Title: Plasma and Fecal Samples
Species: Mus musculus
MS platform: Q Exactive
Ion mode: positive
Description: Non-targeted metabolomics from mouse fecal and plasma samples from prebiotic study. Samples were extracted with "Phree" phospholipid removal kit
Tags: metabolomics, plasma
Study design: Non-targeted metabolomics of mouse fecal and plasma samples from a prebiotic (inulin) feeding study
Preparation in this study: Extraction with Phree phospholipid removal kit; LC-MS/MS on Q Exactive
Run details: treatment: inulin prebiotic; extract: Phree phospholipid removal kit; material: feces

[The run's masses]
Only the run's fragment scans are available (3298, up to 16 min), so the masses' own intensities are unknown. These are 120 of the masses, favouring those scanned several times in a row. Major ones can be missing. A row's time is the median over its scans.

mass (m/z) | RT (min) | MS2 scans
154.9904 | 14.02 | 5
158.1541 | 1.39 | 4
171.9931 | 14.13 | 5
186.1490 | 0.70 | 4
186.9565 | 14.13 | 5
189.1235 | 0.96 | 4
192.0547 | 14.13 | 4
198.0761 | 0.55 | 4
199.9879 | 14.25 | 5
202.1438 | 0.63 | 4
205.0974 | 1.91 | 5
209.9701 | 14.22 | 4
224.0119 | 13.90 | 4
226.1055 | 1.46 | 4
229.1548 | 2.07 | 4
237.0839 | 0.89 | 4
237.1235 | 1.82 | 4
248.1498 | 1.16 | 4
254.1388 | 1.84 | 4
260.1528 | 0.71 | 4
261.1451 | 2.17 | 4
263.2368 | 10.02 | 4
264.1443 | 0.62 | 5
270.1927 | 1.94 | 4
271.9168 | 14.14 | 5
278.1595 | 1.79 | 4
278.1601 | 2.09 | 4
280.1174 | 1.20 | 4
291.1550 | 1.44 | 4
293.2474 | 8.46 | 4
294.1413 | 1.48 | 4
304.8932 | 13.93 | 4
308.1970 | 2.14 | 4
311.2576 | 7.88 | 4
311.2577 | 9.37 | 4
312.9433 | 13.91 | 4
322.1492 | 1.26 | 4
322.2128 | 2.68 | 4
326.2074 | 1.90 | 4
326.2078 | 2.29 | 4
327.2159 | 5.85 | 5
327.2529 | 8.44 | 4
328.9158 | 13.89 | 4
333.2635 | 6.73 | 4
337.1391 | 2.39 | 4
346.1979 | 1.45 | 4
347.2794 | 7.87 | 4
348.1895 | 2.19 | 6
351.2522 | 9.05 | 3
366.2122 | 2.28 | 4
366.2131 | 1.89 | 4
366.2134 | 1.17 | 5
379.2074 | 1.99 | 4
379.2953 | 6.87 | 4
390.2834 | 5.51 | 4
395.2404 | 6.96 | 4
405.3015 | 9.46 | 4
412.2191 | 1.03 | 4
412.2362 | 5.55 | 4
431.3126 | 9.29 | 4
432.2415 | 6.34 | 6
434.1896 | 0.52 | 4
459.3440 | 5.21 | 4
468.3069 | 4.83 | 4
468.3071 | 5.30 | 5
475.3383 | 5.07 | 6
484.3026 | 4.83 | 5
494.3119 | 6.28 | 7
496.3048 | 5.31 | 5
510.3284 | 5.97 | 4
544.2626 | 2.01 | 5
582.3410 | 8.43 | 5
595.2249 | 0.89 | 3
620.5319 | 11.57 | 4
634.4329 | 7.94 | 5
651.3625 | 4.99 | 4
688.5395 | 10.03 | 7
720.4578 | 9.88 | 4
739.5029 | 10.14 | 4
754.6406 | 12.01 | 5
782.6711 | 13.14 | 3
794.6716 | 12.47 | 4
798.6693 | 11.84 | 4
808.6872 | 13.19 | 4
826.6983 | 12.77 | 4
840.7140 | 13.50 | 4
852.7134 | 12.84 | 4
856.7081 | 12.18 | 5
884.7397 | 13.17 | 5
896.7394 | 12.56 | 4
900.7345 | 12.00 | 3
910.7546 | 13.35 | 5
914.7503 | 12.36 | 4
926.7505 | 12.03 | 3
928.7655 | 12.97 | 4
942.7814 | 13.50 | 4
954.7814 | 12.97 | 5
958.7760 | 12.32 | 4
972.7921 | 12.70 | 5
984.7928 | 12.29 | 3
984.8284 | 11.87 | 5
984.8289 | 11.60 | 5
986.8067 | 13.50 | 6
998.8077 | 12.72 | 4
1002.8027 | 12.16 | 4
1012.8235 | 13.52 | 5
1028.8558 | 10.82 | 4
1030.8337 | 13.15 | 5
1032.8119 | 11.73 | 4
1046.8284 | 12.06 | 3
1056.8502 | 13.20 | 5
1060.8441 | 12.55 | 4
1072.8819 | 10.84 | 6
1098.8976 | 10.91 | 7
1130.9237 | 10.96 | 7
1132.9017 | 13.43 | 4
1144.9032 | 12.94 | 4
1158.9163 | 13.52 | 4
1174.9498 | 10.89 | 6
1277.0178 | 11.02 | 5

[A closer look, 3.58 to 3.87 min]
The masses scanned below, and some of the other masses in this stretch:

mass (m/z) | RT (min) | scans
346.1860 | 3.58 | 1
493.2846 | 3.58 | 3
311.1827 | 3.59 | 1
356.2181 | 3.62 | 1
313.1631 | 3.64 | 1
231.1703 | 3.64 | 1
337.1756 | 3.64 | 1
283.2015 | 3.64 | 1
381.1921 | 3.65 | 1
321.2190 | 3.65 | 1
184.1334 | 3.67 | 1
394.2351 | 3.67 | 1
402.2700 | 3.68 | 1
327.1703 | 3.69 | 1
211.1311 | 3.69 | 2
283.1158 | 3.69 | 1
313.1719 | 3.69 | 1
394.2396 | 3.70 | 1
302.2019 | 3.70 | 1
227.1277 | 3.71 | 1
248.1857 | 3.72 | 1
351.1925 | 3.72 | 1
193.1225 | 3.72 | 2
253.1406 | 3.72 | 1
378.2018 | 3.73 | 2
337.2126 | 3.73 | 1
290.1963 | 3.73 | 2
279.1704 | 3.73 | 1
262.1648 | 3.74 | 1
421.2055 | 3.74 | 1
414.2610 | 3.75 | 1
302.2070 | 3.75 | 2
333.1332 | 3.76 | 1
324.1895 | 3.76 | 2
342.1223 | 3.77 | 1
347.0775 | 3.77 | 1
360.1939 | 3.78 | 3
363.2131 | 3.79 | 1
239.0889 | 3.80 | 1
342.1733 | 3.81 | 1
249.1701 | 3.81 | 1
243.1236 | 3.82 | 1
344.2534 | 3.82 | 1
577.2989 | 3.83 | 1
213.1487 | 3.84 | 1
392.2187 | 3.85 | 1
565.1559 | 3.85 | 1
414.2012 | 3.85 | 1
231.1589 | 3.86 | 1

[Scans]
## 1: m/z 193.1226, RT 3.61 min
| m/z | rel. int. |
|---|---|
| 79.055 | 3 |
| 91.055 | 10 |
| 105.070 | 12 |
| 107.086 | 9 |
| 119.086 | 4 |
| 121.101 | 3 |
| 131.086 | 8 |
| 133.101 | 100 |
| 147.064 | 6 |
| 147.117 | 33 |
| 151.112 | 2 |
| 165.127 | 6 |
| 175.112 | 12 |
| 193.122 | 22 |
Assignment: The ion is C12H17O2+.
Assigned peaks:
- 91.055 C7H7+ (loss of C5H10O2)
- 105.070 C8H9+ (loss of C4H8O2)
- 107.086 C8H11+ (loss of C4H6O2)
- 119.086 C9H11+ (loss of C3H6O2)
- 131.086 C10H11+ (loss of C2H6O2)
- 133.101 C10H13+ (loss of C2H4O2)
- 147.117 C11H15+ (loss of CH2O2)
- 165.127 C11H17O+ (loss of CO)
- 175.112 C12H15O+ (loss of H2O)
- 193.122 C12H17O2+ (precursor)

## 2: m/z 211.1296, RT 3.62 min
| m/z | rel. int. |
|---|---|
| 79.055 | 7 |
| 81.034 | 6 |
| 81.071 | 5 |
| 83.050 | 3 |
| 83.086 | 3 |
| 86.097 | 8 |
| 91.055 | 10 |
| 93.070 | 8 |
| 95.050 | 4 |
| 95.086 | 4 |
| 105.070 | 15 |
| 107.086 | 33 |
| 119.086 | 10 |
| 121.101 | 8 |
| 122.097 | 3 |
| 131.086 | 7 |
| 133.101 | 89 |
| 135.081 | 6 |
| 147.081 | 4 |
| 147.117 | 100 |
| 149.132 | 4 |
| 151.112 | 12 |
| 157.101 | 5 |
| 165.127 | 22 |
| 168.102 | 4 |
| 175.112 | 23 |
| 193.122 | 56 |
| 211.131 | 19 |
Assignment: No annotation.

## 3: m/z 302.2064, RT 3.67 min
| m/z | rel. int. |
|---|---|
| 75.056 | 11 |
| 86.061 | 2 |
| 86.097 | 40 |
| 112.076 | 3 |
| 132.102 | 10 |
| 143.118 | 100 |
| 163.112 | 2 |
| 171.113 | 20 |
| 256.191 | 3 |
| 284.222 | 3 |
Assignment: C14H28N3O4+; most likely C14H27N3O4 as [M+H]+. No structure assigned.
Assigned peaks:
- 75.056 C2H7N2O+
- 86.097 C5H12N+
- 132.102 C6H14NO2+ (loss of C8H14N2O2)
- 143.118 C7H15N2O+ (loss of C7H13NO3)
- 171.113 C8H15N2O2+ (loss of C6H13NO2)
Structure candidates for C14H27N3O4 [M+H]+, most likely first:
- Gly-Ile-Ile, CCC(C)C(NC(=O)C(NC(=O)CN)C(C)CC)C(=O)O, p=0.17
- Gly-Leu-Ile, CCC(C)C(NC(=O)C(CC(C)C)NC(=O)CN)C(=O)O, p=0.05
- Gly-Ile-Leu, CCC(C)C(NC(=O)CN)C(=O)NC(CC(C)C)C(=O)O, p=0.04
- something else, p=0.74

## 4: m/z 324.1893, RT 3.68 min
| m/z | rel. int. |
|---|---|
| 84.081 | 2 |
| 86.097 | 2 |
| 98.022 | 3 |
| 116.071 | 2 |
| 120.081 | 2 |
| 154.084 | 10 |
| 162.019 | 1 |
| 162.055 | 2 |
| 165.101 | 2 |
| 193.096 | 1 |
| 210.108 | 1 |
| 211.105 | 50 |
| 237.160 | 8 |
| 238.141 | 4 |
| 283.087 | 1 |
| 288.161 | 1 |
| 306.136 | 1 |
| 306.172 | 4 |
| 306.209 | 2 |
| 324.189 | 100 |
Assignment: Elutes with scan 3, and together they fit one molecule, C14H27N3O4, as [M+H]+ there and [M+Na]+ here. So this ion is probably C14H27N3NaO4+.
Assigned peaks:
- 84.081 C5H10N+
- 86.097 C5H12N+
- 98.022 C2H5NNaO2+
- 154.084 C6H13NNaO2+ (loss of C8H14N2O2)
- 211.105 C8H16N2NaO3+ (loss of C6H11NO)
- 237.160 C13H21N2O2+
- 238.141 C11H21NNaO3+ (loss of C3H6N2O)
- 324.189 C14H27N3NaO4+ (precursor)

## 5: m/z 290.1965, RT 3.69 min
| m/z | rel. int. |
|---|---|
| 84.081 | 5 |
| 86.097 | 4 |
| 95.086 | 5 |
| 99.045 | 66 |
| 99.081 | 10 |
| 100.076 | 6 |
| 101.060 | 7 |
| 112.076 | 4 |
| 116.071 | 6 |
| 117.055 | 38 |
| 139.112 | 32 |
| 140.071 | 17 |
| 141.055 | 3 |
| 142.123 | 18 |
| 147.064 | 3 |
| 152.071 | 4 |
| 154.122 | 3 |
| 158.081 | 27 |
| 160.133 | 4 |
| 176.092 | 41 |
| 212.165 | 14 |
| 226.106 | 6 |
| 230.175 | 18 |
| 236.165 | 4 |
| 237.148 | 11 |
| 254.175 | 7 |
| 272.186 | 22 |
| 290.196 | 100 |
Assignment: The ion is C14H28NO5+.
Assigned peaks:
- 84.081 C5H10N+
- 86.097 C5H12N+
- 95.086 C7H11+ (loss of C7H17NO5)
- 99.045 C5H7O2+ (loss of C9H21NO3)
- 99.081 C6H11O+ (loss of C8H17NO4)
- 100.076 C5H10NO+ (loss of C9H18O4)
- 101.060 C5H9O2+ (loss of C9H19NO3)
- 112.076 C6H10NO+ (loss of C8H18O4)
- 116.071 C5H10NO2+ (loss of C9H18O3)
- 117.055 C5H9O3+ (loss of C9H19NO2)
- 139.112 C9H15O+ (loss of C5H13NO4)
- 140.071 C7H10NO2+
- 141.055 C7H9O3+
- 142.123 C8H16NO+ (loss of C6H12O4)
- 152.071 C8H10NO2+
- 154.122 C9H16NO+ (loss of C5H12O4)
- 158.081 C7H12NO3+ (loss of C7H16O2)
- 160.133 C8H18NO2+ (loss of C6H10O3)
- 176.092 C7H14NO4+ (loss of C7H14O)
- 212.165 C12H22NO2+ (loss of C2H6O3)
- 230.175 C12H24NO3+ (loss of C2H4O2)
- 236.165 C14H22NO2+ (loss of 3 H2O)
- 237.148 C14H21O3+ (loss of 2 H2O + NH3)
- 254.175 C14H24NO3+ (loss of 2 H2O)
- 272.186 C14H26NO4+ (loss of H2O)
- 290.196 C14H28NO5+ (precursor)

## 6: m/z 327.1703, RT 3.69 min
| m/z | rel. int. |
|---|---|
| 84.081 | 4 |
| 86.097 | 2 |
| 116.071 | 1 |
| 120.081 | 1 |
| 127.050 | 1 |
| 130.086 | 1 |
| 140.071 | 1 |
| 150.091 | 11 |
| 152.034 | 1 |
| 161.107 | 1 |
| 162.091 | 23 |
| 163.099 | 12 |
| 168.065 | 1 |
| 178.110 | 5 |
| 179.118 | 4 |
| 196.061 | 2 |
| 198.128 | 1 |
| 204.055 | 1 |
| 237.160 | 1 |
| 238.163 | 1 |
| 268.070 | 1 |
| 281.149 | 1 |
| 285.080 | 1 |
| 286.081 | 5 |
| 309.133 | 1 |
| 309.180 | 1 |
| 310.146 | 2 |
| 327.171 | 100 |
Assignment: Formula C19H22N2O3 ([M+H]+), rings plus double bonds: 10. No structure assigned.
Assigned peaks:
- 84.081 C5H10N+
- 86.097 C5H12N+
- 116.071 C5H10NO2+
- 120.081 C8H10N+
- 130.086 C6H12NO2+ (loss of C13H11NO)
- 150.091 C9H12NO+ (loss of C10H11NO2)
- 152.034 C7H6NO3+ (loss of C12H17N)
- 162.091 C10H12NO+ (loss of C9H11NO2)
- 163.099 C10H13NO+•
- 168.065 C8H10NO3+ (loss of C11H13N)
- 178.110 C10H14N2O+•
- 179.118 C10H15N2O+ (loss of C9H8O2)
- 198.128 C14H16N+ (loss of C5H7NO3)
- 327.171 C19H23N2O3+ (precursor)

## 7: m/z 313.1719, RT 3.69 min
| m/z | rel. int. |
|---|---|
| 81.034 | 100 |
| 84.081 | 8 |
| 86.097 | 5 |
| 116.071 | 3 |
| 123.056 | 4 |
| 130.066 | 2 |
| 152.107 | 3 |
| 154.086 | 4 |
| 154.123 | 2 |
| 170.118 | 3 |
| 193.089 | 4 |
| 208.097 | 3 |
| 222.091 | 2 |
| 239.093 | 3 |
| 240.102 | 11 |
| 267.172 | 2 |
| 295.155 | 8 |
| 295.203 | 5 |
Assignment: Small ions: 86.097 C5H12N+, 84.081 C5H10N+, 81.034 C5H5O+.

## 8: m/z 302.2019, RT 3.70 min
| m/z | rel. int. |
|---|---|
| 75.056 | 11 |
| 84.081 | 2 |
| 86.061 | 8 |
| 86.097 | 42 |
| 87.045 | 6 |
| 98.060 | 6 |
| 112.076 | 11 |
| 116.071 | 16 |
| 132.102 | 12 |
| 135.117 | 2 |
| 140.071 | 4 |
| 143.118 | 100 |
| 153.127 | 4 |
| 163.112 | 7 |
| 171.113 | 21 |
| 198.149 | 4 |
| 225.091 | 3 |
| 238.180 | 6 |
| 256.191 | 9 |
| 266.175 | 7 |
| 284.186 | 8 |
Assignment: Small ions: 143.118 C7H15N2O+, 98.060 C5H8NO+, 87.045 C4H7O2+, 86.097 C5H12N+, 86.061 C4H8NO+, 75.056 C2H7N2O+. Possible markers: 86.097 (leucine or isoleucine immonium).

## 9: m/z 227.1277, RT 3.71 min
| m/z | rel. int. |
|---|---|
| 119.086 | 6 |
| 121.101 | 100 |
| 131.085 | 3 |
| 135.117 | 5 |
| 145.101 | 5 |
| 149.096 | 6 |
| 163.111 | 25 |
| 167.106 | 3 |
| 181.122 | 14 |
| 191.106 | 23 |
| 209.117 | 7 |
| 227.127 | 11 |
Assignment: The ion is C12H19O4+.
Assigned peaks:
- 119.086 C9H11+ (loss of C3H8O4)
- 121.101 C9H13+ (loss of C3H6O4)
- 135.117 C10H15+ (loss of C2H4O4)
- 145.101 C11H13+
- 149.096 C10H13O+ (loss of C2H6O3)
- 163.111 C11H15O+ (loss of CH2O2 + H2O)
- 181.122 C11H17O2+ (loss of CH2O2)
- 191.106 C12H15O2+ (loss of 2 H2O)
- 209.117 C12H17O3+ (loss of H2O)
- 227.127 C12H19O4+ (precursor)

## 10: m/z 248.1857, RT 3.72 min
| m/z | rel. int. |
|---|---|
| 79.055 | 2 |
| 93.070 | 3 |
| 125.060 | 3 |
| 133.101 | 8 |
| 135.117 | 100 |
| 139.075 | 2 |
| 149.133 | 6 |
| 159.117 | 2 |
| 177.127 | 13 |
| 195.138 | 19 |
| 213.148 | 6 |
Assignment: The ion is C12H26NO4+.
Assigned peaks:
- 133.101 C10H13+
- 135.117 C10H15+
- 149.133 C11H17+
- 177.127 C12H17O+
- 195.138 C12H19O2+ (loss of 2 H2O + NH3)
- 213.148 C12H21O3+ (loss of H2O + NH3)

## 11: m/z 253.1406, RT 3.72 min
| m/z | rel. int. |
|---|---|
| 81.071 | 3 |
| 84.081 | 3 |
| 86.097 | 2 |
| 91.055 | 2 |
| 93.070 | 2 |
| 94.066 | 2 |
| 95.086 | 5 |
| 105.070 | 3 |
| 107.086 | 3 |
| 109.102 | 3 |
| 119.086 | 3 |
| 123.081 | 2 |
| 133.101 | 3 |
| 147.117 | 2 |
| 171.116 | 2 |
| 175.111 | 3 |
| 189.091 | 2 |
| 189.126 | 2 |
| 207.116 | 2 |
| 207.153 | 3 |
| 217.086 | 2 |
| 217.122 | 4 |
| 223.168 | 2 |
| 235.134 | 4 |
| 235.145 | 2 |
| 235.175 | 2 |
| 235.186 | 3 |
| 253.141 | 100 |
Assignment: Small ions: 109.102 C8H13+, 95.086 C7H11+, 86.097 C5H12N+, 84.081 C5H10N+, 81.071 C6H9+. Possible markers: 86.097 (leucine or isoleucine immonium), 84.081 (lysine or pipecolate immonium).

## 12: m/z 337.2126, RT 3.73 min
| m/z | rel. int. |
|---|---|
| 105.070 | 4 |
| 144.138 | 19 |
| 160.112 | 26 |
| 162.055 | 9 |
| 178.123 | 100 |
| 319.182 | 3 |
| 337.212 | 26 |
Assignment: C18H29N2O4+; most likely C18H28N2O4 as [M+H]+. No structure assigned.
Assigned peaks:
- 105.070 C8H9+
- 144.138 C8H18NO+ (loss of C10H11NO3)
- 160.112 C11H14N+ (loss of C7H15NO4)
- 162.055 C9H8NO2+ (loss of C9H21NO2)
- 178.123 C11H16NO+ (loss of C7H13NO3)
- 337.212 C18H29N2O4+ (precursor)

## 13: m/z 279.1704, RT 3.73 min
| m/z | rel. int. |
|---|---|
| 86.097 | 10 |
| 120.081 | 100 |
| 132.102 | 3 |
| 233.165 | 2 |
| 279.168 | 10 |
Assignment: [M+H]+ of C15H22N2O3; a weak lead is H-Phe-Leu-OH, CC(C)CC(NC(=O)C(N)Cc1ccccc1)C(=O)O or something close to it.
Assigned peaks:
- 86.097 C5H12N+ (loss of C10H11NO3)
- 120.081 C8H10N+ (loss of C7H13NO3)
- 279.168 C15H23N2O3+ (precursor)

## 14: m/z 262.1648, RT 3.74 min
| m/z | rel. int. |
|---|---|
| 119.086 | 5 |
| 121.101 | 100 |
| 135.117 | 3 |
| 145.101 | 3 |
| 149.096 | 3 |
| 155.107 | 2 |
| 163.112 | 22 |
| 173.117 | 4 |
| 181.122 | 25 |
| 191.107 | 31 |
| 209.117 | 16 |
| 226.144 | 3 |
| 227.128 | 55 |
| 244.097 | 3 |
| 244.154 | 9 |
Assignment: The ion is C12H24NO5+.
Assigned peaks:
- 119.086 C9H11+
- 121.101 C9H13+
- 163.112 C11H15O+
- 181.122 C11H17O2+
- 191.107 C12H15O2+
- 209.117 C12H17O3+ (loss of 2 H2O + NH3)
- 227.128 C12H19O4+ (loss of H2O + NH3)
- 244.154 C12H22NO4+ (loss of H2O)

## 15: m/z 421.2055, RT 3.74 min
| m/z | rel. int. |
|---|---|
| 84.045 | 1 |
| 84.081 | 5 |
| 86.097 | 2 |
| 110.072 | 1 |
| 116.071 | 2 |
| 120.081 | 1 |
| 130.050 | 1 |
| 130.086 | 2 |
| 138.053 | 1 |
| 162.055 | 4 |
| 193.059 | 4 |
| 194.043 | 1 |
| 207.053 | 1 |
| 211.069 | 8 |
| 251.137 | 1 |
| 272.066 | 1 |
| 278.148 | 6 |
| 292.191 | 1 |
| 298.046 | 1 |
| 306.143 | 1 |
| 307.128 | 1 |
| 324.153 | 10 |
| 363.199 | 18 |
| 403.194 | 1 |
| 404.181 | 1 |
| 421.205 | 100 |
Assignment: C18H30N4NaO6+; most likely C18H30N4O6 as [M+Na]+. No structure assigned.
Assigned peaks:
- 84.081 C5H10N+
- 86.097 C5H12N+
- 110.072 C5H8N3+
- 116.071 C5H10NO2+
- 120.081 C8H10N+
- 130.050 C5H8NO3+
- 130.086 C6H12NO2+
- 162.055 C9H8NO2+
- 193.059 C7H10N2NaO3+
- 194.043 C7H9NNaO4+
- 211.069 C7H12N2NaO4+
- 278.148 C12H21N3NaO3+ (loss of C6H9NO3)
- 292.191 C17H26NO3+ (loss of CH4N3NaO3)
- 306.143 C13H21N3NaO4+ (loss of C5H9NO2)
- 324.153 C13H23N3NaO5+ (loss of C5H7NO)
- 403.194 C18H28N4NaO5+ (loss of H2O)
- 404.181 C18H27N3NaO6+ (loss of NH3)
- 421.205 C18H30N4NaO6+ (precursor)
Structure candidates for C18H30N4O6 [M+Na]+, most likely first:
- CCC(C)C(NC(=O)C(CCC(N)=O)NC(C)=O)C(=O)N1CCCC1C(=O)O (in silico), p=0.12
- something else, p=0.88

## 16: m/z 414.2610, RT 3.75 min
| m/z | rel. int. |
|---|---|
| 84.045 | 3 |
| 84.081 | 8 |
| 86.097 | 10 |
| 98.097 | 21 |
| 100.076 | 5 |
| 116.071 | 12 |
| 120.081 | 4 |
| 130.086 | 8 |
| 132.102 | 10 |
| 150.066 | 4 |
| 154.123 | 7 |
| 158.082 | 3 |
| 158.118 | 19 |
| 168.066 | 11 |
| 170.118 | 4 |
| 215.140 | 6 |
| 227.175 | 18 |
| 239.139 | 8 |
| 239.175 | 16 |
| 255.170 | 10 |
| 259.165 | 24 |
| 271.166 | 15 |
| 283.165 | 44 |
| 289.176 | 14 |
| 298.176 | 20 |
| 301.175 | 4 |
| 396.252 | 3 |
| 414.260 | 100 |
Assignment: Small ions: 170.118 C9H16NO2+, 168.066 C8H10NO3+, 158.118 C8H16NO2+, 158.082 C7H12NO3+, 154.123 C9H16NO+, 132.102 C6H14NO2+, 130.086 C6H12NO2+, 120.081 C8H10N+, 116.071 C5H10NO2+, 100.076 C5H10NO+, 98.097 C6H12N+, 86.097 C5H12N+, 84.081 C5H10N+, 84.045 C4H6NO+. Possible markers: 86.097 (leucine or isoleucine immonium), 84.081 (lysine or pipecolate immonium). Candidate ion formulas, none certain: C20H36N3O6+, score 0.45.

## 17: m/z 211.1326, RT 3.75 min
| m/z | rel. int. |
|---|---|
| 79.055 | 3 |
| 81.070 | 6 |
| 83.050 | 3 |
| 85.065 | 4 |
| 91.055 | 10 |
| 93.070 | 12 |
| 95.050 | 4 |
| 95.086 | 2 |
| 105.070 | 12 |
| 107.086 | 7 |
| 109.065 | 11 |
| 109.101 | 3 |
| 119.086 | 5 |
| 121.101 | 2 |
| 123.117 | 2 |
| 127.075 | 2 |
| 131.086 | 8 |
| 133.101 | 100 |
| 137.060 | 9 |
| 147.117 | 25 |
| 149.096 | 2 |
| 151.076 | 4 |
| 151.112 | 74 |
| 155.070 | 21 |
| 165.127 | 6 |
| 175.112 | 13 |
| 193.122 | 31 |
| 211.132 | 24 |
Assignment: Neutral formula C12H18O3 ([M+H]+); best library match Jasmonic acid, SMILES CCC=CCC1C(=O)CCC1CC(=O)O.
Assigned peaks:
- 79.055 C6H7+ (loss of C6H12O3)
- 81.070 C6H9+ (loss of C6H10O3)
- 83.050 C5H7O+ (loss of C7H12O2)
- 85.065 C5H9O+ (loss of C7H10O2)
- 91.055 C7H7+ (loss of C5H12O3)
- 93.070 C7H9+ (loss of C5H10O3)
- 95.050 C6H7O+ (loss of C6H12O2)
- 95.086 C7H11+ (loss of C5H8O3)
- 105.070 C8H9+ (loss of C4H10O3)
- 107.086 C8H11+ (loss of C4H8O3)
- 109.065 C7H9O+ (loss of C5H10O2)
- 109.101 C8H13+ (loss of C4H6O3)
- 119.086 C9H11+ (loss of C3H8O3)
- 121.101 C9H13+ (loss of C3H6O3)
- 123.117 C9H15+ (loss of C3H4O3)
- 127.075 C7H11O2+ (loss of C5H8O)
- 131.086 C10H11+
- 133.101 C10H13+ (loss of C2H6O3)
- 137.060 C8H9O2+ (loss of C4H10O)
- 147.117 C11H15+ (loss of CH2O2 + H2O)
- 149.096 C10H13O+ (loss of C2H6O2)
- 151.076 C9H11O2+ (loss of C3H8O)
- 151.112 C10H15O+ from *C1CCC(=O)C1CC=CCC
- 155.070 C8H11O3+ from *CC1C(=O)CCC1CC(=O)O
- 165.127 C11H17O+ (loss of CH2O2)
- 175.112 C12H15O+ (loss of 2 H2O)
- 193.122 C12H17O2+ (loss of H2O)
- 211.132 C12H19O3+ (precursor)

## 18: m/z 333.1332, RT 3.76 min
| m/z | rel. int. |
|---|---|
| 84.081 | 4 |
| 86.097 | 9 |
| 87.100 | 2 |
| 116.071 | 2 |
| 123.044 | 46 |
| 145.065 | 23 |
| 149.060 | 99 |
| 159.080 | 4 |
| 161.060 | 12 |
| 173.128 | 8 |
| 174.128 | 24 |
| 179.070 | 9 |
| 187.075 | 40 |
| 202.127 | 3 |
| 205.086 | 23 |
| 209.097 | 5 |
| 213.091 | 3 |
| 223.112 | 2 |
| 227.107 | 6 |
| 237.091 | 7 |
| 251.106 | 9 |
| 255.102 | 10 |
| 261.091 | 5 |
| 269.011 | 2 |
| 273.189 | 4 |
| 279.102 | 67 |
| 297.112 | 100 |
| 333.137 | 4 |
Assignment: The ion is C18H21O6+.
Assigned peaks:
- 123.044 C7H7O2+
- 145.065 C10H9O+ (loss of C8H12O5)
- 149.060 C9H9O2+ (loss of C9H12O4)
- 159.080 C11H11O+ (loss of C7H10O5)
- 161.060 C10H9O2+ (loss of C8H12O4)
- 179.070 C10H11O3+ (loss of C8H10O3)
- 187.075 C12H11O2+ (loss of C6H10O4)
- 205.086 C12H13O3+ (loss of C6H8O3)
- 209.097 C15H13O+ (loss of C3H8O5)
- 227.107 C15H15O2+ (loss of C3H6O4)
- 237.091 C16H13O2+
- 251.106 C17H15O2+
- 255.102 C16H15O3+ (loss of C2H6O3)
- 261.091 C18H13O2+
- 279.102 C18H15O3+ (loss of 3 H2O)
- 297.112 C18H17O4+ (loss of 2 H2O)
- 333.137 C18H21O6+ (precursor)

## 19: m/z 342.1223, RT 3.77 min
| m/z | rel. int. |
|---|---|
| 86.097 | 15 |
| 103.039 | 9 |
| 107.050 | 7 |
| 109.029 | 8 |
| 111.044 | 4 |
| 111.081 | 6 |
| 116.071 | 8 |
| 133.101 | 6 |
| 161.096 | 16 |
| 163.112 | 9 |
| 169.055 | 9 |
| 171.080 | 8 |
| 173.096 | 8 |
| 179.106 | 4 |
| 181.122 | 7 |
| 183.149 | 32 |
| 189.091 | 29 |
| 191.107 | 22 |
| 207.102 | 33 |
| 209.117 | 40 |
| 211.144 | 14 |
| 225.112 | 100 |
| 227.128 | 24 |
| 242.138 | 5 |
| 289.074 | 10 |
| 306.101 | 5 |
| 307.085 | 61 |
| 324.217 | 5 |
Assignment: Ion formula probably C12H24NO8S+. Much of the strong signal is not assigned to this ion.

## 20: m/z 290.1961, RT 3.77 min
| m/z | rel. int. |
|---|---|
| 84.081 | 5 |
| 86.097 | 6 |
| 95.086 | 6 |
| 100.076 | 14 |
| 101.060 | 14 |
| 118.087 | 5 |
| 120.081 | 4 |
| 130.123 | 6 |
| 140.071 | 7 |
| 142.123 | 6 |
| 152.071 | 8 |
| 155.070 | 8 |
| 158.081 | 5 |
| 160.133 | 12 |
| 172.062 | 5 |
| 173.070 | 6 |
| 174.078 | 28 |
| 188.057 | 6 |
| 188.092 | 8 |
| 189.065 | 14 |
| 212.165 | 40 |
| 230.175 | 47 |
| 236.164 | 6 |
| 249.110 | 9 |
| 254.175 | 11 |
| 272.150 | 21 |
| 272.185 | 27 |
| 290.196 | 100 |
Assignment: C14H28NO5+; most likely C14H27NO5 as [M+H]+. No structure assigned.
Assigned peaks:
- 84.081 C5H10N+
- 86.097 C5H12N+
- 95.086 C7H11+ (loss of C7H17NO5)
- 100.076 C5H10NO+ (loss of C9H18O4)
- 101.060 C5H9O2+ (loss of C9H19NO3)
- 118.087 C5H12NO2+ (loss of C9H16O3)
- 120.081 C8H10N+
- 130.123 C7H16NO+ (loss of C7H12O4)
- 140.071 C7H10NO2+
- 142.123 C8H16NO+ (loss of C6H12O4)
- 152.071 C8H10NO2+
- 155.070 C8H11O3+
- 158.081 C7H12NO3+ (loss of C7H16O2)
- 160.133 C8H18NO2+ (loss of C6H10O3)
- 188.092 C8H14NO4+ (loss of C6H14O)
- 212.165 C12H22NO2+ (loss of C2H6O3)
- 230.175 C12H24NO3+ (loss of C2H4O2)
- 236.164 C14H22NO2+ (loss of 3 H2O)
- 254.175 C14H24NO3+ (loss of 2 H2O)
- 272.185 C14H26NO4+ (loss of H2O)
- 290.196 C14H28NO5+ (precursor)

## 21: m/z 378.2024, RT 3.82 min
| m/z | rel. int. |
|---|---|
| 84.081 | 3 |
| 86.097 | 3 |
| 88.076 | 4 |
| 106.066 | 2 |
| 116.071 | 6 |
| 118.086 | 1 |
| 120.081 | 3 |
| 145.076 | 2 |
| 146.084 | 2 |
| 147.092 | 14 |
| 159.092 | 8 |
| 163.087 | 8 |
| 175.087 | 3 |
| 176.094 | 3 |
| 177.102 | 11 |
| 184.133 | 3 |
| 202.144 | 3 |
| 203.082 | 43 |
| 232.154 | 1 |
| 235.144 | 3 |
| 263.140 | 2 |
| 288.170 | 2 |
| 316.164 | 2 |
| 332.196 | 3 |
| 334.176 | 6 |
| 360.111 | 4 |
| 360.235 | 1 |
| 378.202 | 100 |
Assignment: Ion formula probably C19H28N3O5+. Another ion of the same compound would help confirm this.
Assigned peaks:
- 84.081 C5H10N+
- 86.097 C5H12N+
- 88.076 C4H10NO+
- 106.066 C7H8N+
- 116.071 C5H10NO2+
- 120.081 C8H10N+
- 145.076 C9H9N2+
- 147.092 C9H11N2+
- 159.092 C10H11N2+
- 163.087 C9H11N2O+
- 175.087 C10H11N2O+
- 177.102 C10H13N2O+
- 184.133 C10H18NO2+ (loss of C9H10N2O3)
- 202.144 C10H20NO3+ (loss of C9H8N2O2)
- 203.082 C11H11N2O2+ (loss of C8H17NO3)
- 235.144 C13H19N2O2+ (loss of C6H9NO3)
- 288.170 C16H22N3O2+ (loss of C3H6O3)
- 332.196 C18H26N3O3+ (loss of CH2O2)
- 334.176 C17H24N3O4+ (loss of C2H4O)
- 378.202 C19H28N3O5+ (precursor)

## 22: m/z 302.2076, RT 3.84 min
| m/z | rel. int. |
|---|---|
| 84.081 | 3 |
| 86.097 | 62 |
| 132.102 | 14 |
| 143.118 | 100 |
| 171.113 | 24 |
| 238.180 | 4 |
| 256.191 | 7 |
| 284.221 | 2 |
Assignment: C14H28N3O4+; most likely C14H27N3O4 as [M+H]+. No structure assigned.
Assigned peaks:
- 86.097 C5H12N+
- 132.102 C6H14NO2+ (loss of C8H14N2O2)
- 143.118 C7H15N2O+ (loss of C7H13NO3)
- 171.113 C8H15N2O2+ (loss of C6H13NO2)
Structure candidates for C14H27N3O4 [M+H]+, most likely first:
- Gly-Ile-Ile, CCC(C)C(NC(=O)C(NC(=O)CN)C(C)CC)C(=O)O, p=0.17
- Gly-Leu-Ile, CCC(C)C(NC(=O)C(CC(C)C)NC(=O)CN)C(=O)O, p=0.05
- Gly-Ile-Leu, CCC(C)C(NC(=O)CN)C(=O)NC(CC(C)C)C(=O)O, p=0.04
- something else, p=0.74

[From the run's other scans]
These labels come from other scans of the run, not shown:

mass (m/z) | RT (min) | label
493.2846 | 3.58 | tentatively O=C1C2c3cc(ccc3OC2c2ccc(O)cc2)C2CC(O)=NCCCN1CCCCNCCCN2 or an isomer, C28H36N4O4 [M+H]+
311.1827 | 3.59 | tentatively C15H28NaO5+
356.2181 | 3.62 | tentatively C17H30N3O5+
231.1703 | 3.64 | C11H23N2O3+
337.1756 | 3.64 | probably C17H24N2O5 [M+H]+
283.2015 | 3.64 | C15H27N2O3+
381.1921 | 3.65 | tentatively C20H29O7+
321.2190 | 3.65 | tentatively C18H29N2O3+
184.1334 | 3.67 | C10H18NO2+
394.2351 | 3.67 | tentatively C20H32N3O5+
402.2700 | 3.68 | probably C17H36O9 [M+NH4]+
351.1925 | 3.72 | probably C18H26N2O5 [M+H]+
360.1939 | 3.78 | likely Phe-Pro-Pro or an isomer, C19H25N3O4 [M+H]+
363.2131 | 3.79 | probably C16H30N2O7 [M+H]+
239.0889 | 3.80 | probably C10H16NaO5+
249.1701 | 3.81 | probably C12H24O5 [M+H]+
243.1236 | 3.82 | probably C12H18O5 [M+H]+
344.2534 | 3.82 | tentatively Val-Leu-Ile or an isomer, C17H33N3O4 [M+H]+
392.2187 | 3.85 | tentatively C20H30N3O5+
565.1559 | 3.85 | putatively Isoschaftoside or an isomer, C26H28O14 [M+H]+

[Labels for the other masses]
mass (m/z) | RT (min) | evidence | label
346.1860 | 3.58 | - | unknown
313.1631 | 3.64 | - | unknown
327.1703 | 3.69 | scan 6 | probably C19H22N2O3 [M+H]+
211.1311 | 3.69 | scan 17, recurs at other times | putatively Jasmonic acid, C12H18O3 [M+H]+ (perhaps background, or a peak's tail)
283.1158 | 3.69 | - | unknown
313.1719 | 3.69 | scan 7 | unknown
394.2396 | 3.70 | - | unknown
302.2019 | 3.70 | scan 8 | unknown
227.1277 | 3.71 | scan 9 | C12H19O4+
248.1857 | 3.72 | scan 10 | C12H26NO4+
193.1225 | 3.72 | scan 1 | C12H17O2+
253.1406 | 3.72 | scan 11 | unknown
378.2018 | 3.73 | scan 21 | tentatively C19H28N3O5+
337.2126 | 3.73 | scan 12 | probably C18H28N2O4 [M+H]+
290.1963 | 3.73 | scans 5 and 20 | probably C14H27NO5 [M+H]+
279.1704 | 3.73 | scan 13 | tentatively H-Phe-Leu-OH or an isomer, C15H22N2O3 [M+H]+
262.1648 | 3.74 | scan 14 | C12H24NO5+
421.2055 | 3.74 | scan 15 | probably C18H30N4O6 [M+Na]+
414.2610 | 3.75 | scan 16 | unknown
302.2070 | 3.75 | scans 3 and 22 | probably C14H27N3O4 [M+H]+
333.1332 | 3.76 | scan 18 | C18H21O6+
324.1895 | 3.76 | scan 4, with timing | probably [M+Na]+ of the molecule that gives 302.2070 (C14H27N3O4)
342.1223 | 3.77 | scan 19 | tentatively C12H24NO8S+ (the spectrum may be mixed)
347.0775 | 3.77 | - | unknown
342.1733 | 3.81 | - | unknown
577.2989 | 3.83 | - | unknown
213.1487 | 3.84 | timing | probably [M+H-2H2O]+ of the molecule that gives 249.1701 (C12H24O5)
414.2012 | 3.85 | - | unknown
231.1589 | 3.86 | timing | probably [M+H-H2O]+ of the molecule that gives 249.1701 (C12H24O5)

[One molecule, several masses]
- At 3.75 min, 2 masses probably come from one molecule, C14H27N3O4: 302.2070 [M+H]+ and 324.1895 [M+Na]+.
- At 3.81 min, 3 masses probably come from one molecule, C12H24O5: 249.1701 [M+H]+, 231.1589 [M+H-H2O]+ and 213.1487 [M+H-2H2O]+.